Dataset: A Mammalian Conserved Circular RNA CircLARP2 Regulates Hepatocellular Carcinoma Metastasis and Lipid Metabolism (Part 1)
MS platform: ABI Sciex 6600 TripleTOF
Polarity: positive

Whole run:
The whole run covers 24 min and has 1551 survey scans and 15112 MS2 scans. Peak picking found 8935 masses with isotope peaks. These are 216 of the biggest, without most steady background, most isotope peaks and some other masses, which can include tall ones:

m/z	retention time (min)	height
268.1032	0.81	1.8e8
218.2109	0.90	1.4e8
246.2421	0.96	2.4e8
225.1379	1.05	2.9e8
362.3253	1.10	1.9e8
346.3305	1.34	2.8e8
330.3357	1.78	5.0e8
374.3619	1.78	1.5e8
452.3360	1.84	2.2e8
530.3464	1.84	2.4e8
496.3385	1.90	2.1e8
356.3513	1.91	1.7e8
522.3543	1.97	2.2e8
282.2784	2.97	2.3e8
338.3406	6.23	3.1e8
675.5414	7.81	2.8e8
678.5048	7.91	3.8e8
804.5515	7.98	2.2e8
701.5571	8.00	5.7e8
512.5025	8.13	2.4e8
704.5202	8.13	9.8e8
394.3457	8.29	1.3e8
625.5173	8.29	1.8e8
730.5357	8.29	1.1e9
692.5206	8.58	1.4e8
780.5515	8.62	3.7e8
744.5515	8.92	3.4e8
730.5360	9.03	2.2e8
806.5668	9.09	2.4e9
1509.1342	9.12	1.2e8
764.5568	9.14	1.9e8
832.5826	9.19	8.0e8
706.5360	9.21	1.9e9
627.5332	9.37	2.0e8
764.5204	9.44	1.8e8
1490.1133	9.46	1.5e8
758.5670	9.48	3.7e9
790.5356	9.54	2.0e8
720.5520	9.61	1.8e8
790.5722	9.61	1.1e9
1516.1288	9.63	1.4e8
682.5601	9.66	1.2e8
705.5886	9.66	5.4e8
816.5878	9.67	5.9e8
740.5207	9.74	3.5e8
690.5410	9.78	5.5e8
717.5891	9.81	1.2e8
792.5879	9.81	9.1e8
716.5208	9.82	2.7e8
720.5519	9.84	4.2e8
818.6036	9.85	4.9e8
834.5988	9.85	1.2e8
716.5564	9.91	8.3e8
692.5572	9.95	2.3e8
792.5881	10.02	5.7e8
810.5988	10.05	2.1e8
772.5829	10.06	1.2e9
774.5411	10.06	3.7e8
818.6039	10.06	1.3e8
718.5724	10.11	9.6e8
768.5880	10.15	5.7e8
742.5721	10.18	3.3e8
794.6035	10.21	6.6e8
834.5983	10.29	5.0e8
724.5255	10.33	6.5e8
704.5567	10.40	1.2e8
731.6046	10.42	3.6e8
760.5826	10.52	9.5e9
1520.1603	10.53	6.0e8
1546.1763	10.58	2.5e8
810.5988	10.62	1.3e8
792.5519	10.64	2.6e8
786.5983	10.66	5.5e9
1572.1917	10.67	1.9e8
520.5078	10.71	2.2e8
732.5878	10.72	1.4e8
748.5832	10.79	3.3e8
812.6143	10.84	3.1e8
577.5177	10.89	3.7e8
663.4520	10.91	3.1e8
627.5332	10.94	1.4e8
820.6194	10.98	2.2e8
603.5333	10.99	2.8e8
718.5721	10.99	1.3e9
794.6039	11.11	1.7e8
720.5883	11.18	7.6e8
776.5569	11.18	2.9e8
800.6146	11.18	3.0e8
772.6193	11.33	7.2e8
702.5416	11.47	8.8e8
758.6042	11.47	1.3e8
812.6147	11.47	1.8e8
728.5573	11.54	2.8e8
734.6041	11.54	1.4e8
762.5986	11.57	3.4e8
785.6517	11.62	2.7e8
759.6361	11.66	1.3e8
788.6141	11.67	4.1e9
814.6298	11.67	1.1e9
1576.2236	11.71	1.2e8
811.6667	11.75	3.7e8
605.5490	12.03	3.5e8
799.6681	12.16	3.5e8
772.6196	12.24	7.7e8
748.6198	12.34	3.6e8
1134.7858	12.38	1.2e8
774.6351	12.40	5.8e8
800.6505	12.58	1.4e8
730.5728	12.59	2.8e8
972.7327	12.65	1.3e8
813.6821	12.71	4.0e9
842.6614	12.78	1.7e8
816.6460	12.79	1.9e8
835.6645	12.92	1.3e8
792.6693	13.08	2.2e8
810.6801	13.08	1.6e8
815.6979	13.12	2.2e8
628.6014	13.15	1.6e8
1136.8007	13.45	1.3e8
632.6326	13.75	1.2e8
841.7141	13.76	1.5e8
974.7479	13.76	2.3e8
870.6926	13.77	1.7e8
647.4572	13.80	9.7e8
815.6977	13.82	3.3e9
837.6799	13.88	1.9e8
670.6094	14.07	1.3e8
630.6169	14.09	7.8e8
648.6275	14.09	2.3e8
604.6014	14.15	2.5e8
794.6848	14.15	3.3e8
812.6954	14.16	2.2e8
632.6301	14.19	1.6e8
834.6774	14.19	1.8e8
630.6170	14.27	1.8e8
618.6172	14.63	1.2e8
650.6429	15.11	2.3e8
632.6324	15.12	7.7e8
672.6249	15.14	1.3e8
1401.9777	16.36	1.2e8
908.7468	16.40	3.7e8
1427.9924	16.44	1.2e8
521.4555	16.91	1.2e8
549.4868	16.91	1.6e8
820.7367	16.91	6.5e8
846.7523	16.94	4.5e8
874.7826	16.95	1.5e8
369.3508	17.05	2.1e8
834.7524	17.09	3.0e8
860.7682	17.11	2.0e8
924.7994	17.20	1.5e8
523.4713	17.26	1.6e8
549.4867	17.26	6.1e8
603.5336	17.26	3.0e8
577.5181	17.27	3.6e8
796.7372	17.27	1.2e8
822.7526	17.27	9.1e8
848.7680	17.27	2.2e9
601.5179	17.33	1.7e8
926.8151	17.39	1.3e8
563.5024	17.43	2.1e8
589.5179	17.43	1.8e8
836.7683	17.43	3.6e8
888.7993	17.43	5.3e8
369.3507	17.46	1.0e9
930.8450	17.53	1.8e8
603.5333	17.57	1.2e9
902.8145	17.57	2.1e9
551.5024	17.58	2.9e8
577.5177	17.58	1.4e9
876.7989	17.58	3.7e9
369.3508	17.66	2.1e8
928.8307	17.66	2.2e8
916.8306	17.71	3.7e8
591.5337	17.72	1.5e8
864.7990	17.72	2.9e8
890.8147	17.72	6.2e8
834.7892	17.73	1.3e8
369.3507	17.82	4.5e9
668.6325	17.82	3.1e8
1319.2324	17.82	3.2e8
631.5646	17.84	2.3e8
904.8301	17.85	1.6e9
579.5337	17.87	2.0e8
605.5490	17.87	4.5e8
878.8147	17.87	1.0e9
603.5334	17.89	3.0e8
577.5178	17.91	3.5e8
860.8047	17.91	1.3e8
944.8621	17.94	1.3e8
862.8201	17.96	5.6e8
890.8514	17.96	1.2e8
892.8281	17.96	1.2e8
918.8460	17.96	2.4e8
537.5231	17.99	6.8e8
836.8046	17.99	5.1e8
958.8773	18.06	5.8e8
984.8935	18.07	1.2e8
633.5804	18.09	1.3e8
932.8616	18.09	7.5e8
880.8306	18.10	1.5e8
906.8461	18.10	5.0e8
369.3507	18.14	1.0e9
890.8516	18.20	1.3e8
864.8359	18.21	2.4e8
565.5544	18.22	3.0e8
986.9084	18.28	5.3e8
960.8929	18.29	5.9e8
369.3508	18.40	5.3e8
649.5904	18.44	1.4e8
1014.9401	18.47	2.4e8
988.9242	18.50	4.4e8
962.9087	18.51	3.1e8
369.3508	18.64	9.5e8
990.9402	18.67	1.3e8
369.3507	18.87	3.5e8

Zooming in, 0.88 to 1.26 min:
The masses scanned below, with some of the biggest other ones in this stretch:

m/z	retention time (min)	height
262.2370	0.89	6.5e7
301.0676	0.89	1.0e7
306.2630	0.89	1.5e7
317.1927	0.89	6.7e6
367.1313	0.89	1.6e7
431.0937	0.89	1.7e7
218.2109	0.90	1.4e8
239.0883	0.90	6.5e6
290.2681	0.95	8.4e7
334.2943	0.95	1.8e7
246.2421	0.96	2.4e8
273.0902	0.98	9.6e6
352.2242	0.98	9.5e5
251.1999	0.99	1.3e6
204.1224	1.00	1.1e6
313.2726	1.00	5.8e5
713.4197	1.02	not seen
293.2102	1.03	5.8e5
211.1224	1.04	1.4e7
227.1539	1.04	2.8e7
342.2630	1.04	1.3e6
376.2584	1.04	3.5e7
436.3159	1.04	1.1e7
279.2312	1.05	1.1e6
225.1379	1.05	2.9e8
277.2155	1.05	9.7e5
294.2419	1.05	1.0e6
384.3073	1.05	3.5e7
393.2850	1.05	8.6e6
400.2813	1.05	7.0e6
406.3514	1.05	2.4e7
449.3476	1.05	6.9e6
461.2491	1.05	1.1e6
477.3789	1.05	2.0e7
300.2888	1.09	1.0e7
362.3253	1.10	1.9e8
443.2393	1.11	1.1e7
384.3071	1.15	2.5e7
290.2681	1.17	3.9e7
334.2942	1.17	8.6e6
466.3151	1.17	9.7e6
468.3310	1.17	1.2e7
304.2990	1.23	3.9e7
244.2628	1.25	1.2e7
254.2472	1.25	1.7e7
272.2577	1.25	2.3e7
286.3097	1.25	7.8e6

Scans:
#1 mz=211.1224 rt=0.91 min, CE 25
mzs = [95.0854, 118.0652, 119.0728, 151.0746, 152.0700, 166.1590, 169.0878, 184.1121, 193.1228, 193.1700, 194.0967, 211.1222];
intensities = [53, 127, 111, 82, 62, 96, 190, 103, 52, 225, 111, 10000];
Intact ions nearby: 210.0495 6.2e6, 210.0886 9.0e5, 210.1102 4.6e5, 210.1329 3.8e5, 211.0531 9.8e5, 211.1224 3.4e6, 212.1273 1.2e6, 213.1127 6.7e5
Ion formula probably C14H15N2+.

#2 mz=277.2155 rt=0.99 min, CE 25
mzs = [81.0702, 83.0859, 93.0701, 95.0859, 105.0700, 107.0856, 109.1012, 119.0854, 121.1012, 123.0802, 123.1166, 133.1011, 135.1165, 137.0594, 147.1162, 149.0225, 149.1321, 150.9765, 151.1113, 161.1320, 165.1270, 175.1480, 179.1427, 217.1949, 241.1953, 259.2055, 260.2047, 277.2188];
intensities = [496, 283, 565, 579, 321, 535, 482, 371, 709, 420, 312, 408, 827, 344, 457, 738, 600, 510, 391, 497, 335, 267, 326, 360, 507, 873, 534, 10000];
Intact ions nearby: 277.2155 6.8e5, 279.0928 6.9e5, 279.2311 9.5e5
Precursor loses H2O to 259.2055, 2 H2O to 241.1953, C2H4O2 to 217.1949. Low-mass fragments fit 149.1321 C11H17+, 135.1165 C10H15+, 133.1011 C10H13+, 123.1166 C9H15+, 123.0802 C8H11O+, 121.1012 C9H13+, 119.0854 C9H11+, 109.1012 C8H13+, 107.0856 C8H11+, 105.0700 C8H9+, 95.0859 C7H11+, 93.0701 C7H9+, 83.0859 C6H11+, 81.0702 C6H9+.

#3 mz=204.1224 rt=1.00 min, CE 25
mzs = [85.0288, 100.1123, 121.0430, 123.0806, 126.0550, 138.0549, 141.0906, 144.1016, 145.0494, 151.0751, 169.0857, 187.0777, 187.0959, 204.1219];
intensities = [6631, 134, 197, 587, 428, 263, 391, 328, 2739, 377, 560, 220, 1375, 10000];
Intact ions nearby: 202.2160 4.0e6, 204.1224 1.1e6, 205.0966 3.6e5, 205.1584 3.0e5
Acetylcarnitine, CC(=O)OC(CC(=O)O)C[N+](C)(C)C; C9H18NO4, [M]+. No standard was run. (p = 0.93).
Peak formulas, by exact mass:
- 85.0288 C4H5O2+ acylcarnitine marker
- 123.0806 C8H11O+
- 126.0550 C6H8NO2+
- 141.0906 C8H13O2+ loss of CH5NO2
- 144.1016 C7H14NO2+ loss of C2H4O2
- 145.0494 C6H9O4+ (*CC(CC(=O)O)OC(C)=O)
- 151.0751 C9H11O2+ loss of 2 H2O + NH3
- 169.0857 C9H13O3+ loss of H2O + NH3
- 187.0959 C9H15O4+ loss of NH3
- 204.1219 C9H18NO4+ precursor
Possible structures for C9H18NO4 [M]+ (probability):
- 0.93 Acetylcarnitine, CC(=O)OC(CC(=O)O)C[N+](C)(C)C
- 0.07 other

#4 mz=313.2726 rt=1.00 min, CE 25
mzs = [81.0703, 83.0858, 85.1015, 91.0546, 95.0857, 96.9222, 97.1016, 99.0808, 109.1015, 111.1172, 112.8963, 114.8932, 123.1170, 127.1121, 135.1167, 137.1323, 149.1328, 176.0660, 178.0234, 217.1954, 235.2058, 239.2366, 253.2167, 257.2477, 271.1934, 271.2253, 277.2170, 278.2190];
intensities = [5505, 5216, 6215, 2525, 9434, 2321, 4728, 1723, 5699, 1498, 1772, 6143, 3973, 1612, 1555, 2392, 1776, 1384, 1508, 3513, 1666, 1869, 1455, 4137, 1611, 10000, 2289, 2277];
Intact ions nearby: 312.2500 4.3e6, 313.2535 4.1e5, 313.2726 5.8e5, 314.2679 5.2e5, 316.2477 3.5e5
Composition C19H37O3+; not identified further. (p = 1.00).
Peak formulas, by exact mass:
- 81.0703 C6H9+
- 83.0858 C6H11+
- 85.1015 C6H13+
- 91.0546 C7H7+
- 95.0857 C7H11+
- 97.1016 C7H13+
- 99.0808 C6H11O+
- 109.1015 C8H13+
- 111.1172 C8H15+
- 123.1170 C9H15+
- 127.1121 C8H15O+
- 135.1167 C10H15+
- 137.1323 C10H17+
- 149.1328 C11H17+
- 217.1954 C16H25+
- 235.2058 C16H27O+
- 239.2366 C16H31O+ loss of C3H6O2
- 253.2167 C16H29O2+ loss of C3H8O
- 257.2477 C16H33O2+ loss of C3H4O

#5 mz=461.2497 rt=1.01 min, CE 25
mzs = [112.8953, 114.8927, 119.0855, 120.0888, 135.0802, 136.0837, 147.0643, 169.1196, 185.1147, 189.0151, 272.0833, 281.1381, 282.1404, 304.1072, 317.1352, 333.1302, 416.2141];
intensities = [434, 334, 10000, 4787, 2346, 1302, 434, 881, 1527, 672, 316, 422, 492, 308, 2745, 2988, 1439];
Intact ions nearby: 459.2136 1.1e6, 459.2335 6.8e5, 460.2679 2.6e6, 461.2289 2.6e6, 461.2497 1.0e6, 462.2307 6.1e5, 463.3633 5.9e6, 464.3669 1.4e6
Ion formula probably C24H38NaO7+. This ion alone may not settle the call. (p = 0.85) The spectrum may be mixed.
Peak formulas, by exact mass:
- 119.0855 C9H11+
- 135.0802 C9H11O+
- 147.0643 C6H11O4+
- 169.1196 C8H18NaO2+
- 185.1147 C8H18NaO3+
- 189.0151 C8H6NaO4+
- 281.1381 C15H21O5+
- 317.1352 C16H22NaO5+
- 333.1302 C16H22NaO6+

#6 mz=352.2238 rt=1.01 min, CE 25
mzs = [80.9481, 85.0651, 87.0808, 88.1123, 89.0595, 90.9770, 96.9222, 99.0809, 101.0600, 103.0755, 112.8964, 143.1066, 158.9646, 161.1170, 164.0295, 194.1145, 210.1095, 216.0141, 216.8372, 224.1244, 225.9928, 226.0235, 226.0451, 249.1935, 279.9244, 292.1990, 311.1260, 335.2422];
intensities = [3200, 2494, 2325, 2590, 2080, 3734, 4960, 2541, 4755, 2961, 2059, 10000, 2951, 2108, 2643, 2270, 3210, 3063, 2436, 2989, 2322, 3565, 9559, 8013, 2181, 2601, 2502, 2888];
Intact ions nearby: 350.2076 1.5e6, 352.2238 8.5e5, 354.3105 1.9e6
Low-mass fragments fit 161.1170 C8H17O3+, 143.1066 C8H15O2+, 103.0755 C5H11O2+, 101.0600 C5H9O2+, 99.0809 C6H11O+, 89.0595 C4H9O2+, 88.1123 C5H14N+, 87.0808 C5H11O+, 85.0651 C5H9O+. Possible markers: 89.0595 (polyethylene glycol unit).

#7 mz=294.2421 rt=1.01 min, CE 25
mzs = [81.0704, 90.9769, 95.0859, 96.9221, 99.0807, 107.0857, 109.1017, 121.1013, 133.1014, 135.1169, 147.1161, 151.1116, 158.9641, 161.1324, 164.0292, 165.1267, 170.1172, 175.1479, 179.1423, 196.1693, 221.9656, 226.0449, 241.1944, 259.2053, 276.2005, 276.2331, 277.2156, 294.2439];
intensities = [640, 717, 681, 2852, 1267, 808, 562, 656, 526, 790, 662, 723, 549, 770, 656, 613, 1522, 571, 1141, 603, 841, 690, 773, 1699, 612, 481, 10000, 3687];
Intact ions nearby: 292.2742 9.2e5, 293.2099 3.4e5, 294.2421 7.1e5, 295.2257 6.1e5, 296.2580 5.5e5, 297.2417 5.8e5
Composition C18H32NO2+; not identified further. (p = 1.00).
Peak formulas, by exact mass:
- 81.0704 C6H9+
- 95.0859 C7H11+
- 99.0807 C6H11O+
- 107.0857 C8H11+
- 109.1017 C8H13+
- 121.1013 C9H13+
- 133.1014 C10H13+
- 135.1169 C10H15+
- 147.1161 C11H15+
- 151.1116 C10H15O+
- 161.1324 C12H17+
- 165.1267 C11H17O+
- 170.1172 C9H16NO2+
- 175.1479 C13H19+
- 179.1423 C12H19O+
- 196.1693 C12H22NO+ loss of C6H10O
- 241.1944 C18H25+ loss of 2 H2O + NH3
- 259.2053 C18H27O+ loss of H2O + NH3
- 276.2331 C18H30NO+ loss of H2O
- 277.2156 C18H29O2+ loss of NH3
- 294.2439 C18H32NO2+ precursor

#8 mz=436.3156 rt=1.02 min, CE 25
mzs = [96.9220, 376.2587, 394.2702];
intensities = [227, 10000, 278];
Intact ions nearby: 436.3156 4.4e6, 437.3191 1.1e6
Ion formula probably C24H42N3O4+. This scan alone may not settle the call. (p = 0.73).
Peak formulas, by exact mass:
- 376.2587 C21H34N3O3+ loss of C3H8O

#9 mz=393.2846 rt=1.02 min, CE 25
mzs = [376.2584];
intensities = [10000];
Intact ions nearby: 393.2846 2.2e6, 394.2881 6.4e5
Composition C21H37N4O3+; not identified further. This ion alone may not settle the call.

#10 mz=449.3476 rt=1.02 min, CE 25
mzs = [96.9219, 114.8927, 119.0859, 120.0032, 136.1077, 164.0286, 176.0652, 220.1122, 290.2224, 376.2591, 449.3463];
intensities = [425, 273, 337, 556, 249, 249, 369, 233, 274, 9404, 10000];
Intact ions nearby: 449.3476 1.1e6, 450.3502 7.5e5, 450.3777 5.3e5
Unknown.

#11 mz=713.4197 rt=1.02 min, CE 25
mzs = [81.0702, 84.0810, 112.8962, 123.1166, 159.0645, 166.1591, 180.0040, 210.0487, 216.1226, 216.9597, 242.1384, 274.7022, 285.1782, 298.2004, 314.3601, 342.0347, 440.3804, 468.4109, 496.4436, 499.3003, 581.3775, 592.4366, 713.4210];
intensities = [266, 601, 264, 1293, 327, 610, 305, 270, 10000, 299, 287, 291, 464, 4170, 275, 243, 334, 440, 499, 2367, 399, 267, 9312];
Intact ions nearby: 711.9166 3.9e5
Low-mass fragments fit 166.1591 C11H20N+, 123.1166 C9H15+, 84.0810 C5H10N+.

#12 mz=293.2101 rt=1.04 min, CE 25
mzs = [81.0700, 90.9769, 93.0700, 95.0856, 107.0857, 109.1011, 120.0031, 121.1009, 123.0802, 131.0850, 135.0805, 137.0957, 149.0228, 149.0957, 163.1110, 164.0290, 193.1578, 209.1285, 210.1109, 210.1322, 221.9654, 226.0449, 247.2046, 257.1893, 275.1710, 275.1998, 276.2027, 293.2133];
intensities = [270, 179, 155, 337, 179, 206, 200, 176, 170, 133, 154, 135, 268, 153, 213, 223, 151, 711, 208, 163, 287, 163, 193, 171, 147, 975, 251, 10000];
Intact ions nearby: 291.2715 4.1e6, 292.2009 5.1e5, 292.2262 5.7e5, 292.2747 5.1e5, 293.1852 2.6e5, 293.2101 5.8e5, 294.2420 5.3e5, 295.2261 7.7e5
Precursor loses H2O to 275.1998, 2 H2O to 257.1893, CH2O2 to 247.2046. Low-mass fragments fit 135.0805 C9H11O+, 123.0802 C8H11O+, 121.1009 C9H13+, 109.1011 C8H13+, 107.0857 C8H11+, 95.0856 C7H11+, 93.0700 C7H9+, 81.0700 C6H9+.

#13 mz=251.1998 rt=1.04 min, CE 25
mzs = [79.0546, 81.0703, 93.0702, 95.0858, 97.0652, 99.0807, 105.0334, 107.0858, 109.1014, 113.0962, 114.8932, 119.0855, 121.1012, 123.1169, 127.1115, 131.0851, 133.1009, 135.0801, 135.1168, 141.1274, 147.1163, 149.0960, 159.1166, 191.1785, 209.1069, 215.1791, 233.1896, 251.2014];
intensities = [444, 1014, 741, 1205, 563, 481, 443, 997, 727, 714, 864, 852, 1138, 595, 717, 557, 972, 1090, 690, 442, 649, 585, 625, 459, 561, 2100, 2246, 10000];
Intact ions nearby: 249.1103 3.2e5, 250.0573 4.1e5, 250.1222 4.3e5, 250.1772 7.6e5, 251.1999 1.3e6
Composition C16H27O2+; not identified further. (p = 1.00).
Peak formulas, by exact mass:
- 79.0546 C6H7+
- 81.0703 C6H9+
- 93.0702 C7H9+
- 95.0858 C7H11+
- 97.0652 C6H9O+
- 99.0807 C6H11O+
- 105.0334 C7H5O+
- 107.0858 C8H11+
- 109.1014 C8H13+
- 113.0962 C7H13O+
- 119.0855 C9H11+
- 121.1012 C9H13+
- 123.1169 C9H15+
- 127.1115 C8H15O+
- 131.0851 C10H11+
- 133.1009 C10H13+
- 135.0801 C9H11O+
- 135.1168 C10H15+
- 141.1274 C9H17O+
- 147.1163 C11H15+
- 149.0960 C10H13O+
- 215.1791 C16H23+ loss of 2 H2O
- 233.1896 C16H25O+ loss of H2O
- 251.2014 C16H27O2+ precursor

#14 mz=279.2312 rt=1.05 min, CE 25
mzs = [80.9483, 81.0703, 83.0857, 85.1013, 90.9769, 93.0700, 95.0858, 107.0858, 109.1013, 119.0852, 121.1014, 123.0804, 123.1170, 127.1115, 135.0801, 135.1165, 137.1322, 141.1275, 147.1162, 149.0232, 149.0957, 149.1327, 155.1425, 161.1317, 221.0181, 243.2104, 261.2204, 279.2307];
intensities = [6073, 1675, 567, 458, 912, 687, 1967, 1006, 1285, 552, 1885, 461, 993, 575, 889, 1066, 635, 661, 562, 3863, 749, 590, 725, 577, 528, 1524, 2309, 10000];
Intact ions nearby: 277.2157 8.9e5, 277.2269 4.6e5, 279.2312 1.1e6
Composition C18H31O2+; not identified further. (p = 1.00).
Peak formulas, by exact mass:
- 81.0703 C6H9+
- 83.0857 C6H11+
- 85.1013 C6H13+
- 93.0700 C7H9+
- 95.0858 C7H11+
- 107.0858 C8H11+
- 109.1013 C8H13+
- 119.0852 C9H11+
- 121.1014 C9H13+
- 123.0804 C8H11O+
- 123.1170 C9H15+
- 127.1115 C8H15O+
- 135.0801 C9H11O+
- 135.1165 C10H15+
- 137.1322 C10H17+
- 141.1275 C9H17O+
- 147.1162 C11H15+
- 149.0957 C10H13O+
- 149.1327 C11H17+
- 155.1425 C10H19O+
- 161.1317 C12H17+
- 243.2104 C18H27+ loss of 2 H2O
- 279.2307 C18H31O2+ precursor

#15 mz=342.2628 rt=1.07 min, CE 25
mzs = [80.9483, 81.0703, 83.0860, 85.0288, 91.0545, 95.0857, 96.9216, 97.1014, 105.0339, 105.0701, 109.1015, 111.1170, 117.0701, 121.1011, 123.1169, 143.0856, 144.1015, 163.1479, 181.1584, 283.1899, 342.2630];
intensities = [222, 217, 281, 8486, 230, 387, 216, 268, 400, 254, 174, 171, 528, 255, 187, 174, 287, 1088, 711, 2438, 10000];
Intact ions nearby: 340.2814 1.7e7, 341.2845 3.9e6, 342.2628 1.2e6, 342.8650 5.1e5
[M+H]+ of CAR 12:1, C19H35NO4 (rule-based lipid annotation). Double-bond position and branching are not determined.
Peak formulas, by exact mass:
- 85.0288 C4H5O2+
- 95.0857 C7H11+
- 105.0339 C7H5O+
- 117.0701 C9H9+
- 163.1479 C12H19+
- 181.1584 C12H21O+
- 283.1899 C16H27O4+ loss of C3H9N
- 342.2630 C19H36NO4+ precursor

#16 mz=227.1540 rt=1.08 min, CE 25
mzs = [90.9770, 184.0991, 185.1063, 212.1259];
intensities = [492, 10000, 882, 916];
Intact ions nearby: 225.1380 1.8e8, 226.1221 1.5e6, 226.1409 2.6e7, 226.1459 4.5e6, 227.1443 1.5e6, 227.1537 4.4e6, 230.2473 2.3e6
Formula candidates: C15H19N2+ 0.48.

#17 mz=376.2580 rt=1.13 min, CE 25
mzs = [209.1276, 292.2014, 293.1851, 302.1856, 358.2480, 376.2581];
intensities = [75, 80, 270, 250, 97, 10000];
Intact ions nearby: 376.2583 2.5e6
Composition C21H34N3O3+; not identified further. (p = 0.93).
Peak formulas, by exact mass:
- 292.2014 C16H26N3O2+ loss of C5H8O
- 302.1856 C17H24N3O2+ loss of C4H10O
- 358.2480 C21H32N3O2+ loss of H2O
- 376.2581 C21H34N3O3+ precursor

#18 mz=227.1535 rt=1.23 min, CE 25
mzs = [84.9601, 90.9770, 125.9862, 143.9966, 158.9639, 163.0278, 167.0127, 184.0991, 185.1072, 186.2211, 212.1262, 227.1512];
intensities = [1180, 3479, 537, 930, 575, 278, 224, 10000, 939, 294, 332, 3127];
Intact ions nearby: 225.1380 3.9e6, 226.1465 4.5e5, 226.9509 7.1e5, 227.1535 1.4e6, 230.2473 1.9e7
N-Isopropyl-N-phenyl-p-phenylenediamine, CC(C)Nc1ccc(Nc2ccccc2)cc1; C15H18N2, [M+H]+. No standard was run. (p = 0.96). Likely class: Organonitrogen compounds.
Peak formulas, by exact mass:
- 184.0991 C12H12N2+•
- 185.1072 C12H13N2+ loss of C3H6
Possible structures for C15H18N2 [M+H]+ (probability):
- 0.96 N-Isopropyl-N-phenyl-p-phenylenediamine, CC(C)Nc1ccc(Nc2ccccc2)cc1
- 0.04 other

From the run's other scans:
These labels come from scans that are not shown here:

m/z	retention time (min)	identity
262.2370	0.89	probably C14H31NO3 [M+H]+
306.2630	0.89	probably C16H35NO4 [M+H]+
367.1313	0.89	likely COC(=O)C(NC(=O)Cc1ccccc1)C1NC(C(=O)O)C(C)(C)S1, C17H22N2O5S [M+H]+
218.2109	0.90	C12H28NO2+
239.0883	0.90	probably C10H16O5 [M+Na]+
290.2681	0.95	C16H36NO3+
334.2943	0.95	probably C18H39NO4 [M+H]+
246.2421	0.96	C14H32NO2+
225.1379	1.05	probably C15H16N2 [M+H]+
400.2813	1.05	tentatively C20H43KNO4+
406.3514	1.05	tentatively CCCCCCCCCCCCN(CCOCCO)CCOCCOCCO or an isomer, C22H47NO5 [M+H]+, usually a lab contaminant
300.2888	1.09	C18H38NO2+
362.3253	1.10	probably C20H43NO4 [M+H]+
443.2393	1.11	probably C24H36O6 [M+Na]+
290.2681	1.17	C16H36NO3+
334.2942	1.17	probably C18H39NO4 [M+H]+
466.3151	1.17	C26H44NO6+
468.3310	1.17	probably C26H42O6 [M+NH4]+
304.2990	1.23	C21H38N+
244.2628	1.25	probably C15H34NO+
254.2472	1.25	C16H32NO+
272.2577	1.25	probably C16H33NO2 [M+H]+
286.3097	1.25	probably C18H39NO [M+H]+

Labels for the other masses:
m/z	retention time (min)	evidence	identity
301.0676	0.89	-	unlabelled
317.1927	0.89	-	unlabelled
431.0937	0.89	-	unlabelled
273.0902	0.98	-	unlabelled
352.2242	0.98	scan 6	unlabelled
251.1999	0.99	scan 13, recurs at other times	C16H27O2+ (perhaps background, or a peak's tail)
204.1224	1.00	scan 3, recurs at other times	Acetylcarnitine, C9H18NO4 [M]+ (perhaps background, or a peak's tail)
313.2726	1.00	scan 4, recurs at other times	C19H37O3+ (perhaps background, or a peak's tail)
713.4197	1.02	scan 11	unlabelled
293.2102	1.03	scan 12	unlabelled
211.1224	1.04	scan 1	tentatively C14H15N2+
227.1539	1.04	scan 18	N-Isopropyl-N-phenyl-p-phenylenediamine, C15H18N2 [M+H]+, usually a lab contaminant
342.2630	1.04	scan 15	CAR 12:1, C19H35NO4 [M+H]+
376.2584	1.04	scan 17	C21H34N3O3+
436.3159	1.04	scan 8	tentatively C24H42N3O4+
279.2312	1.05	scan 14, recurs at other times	C18H31O2+ (perhaps background, or a peak's tail)
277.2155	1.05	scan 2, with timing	probably an in-source fragment of the molecule that gives 294.2419 (C18H32NO2+)
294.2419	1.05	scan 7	C18H32NO2+
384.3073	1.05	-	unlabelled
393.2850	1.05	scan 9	probably C21H37N4O3+
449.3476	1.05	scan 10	unlabelled
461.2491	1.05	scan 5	tentatively C24H38NaO7+ (the spectrum may be mixed)
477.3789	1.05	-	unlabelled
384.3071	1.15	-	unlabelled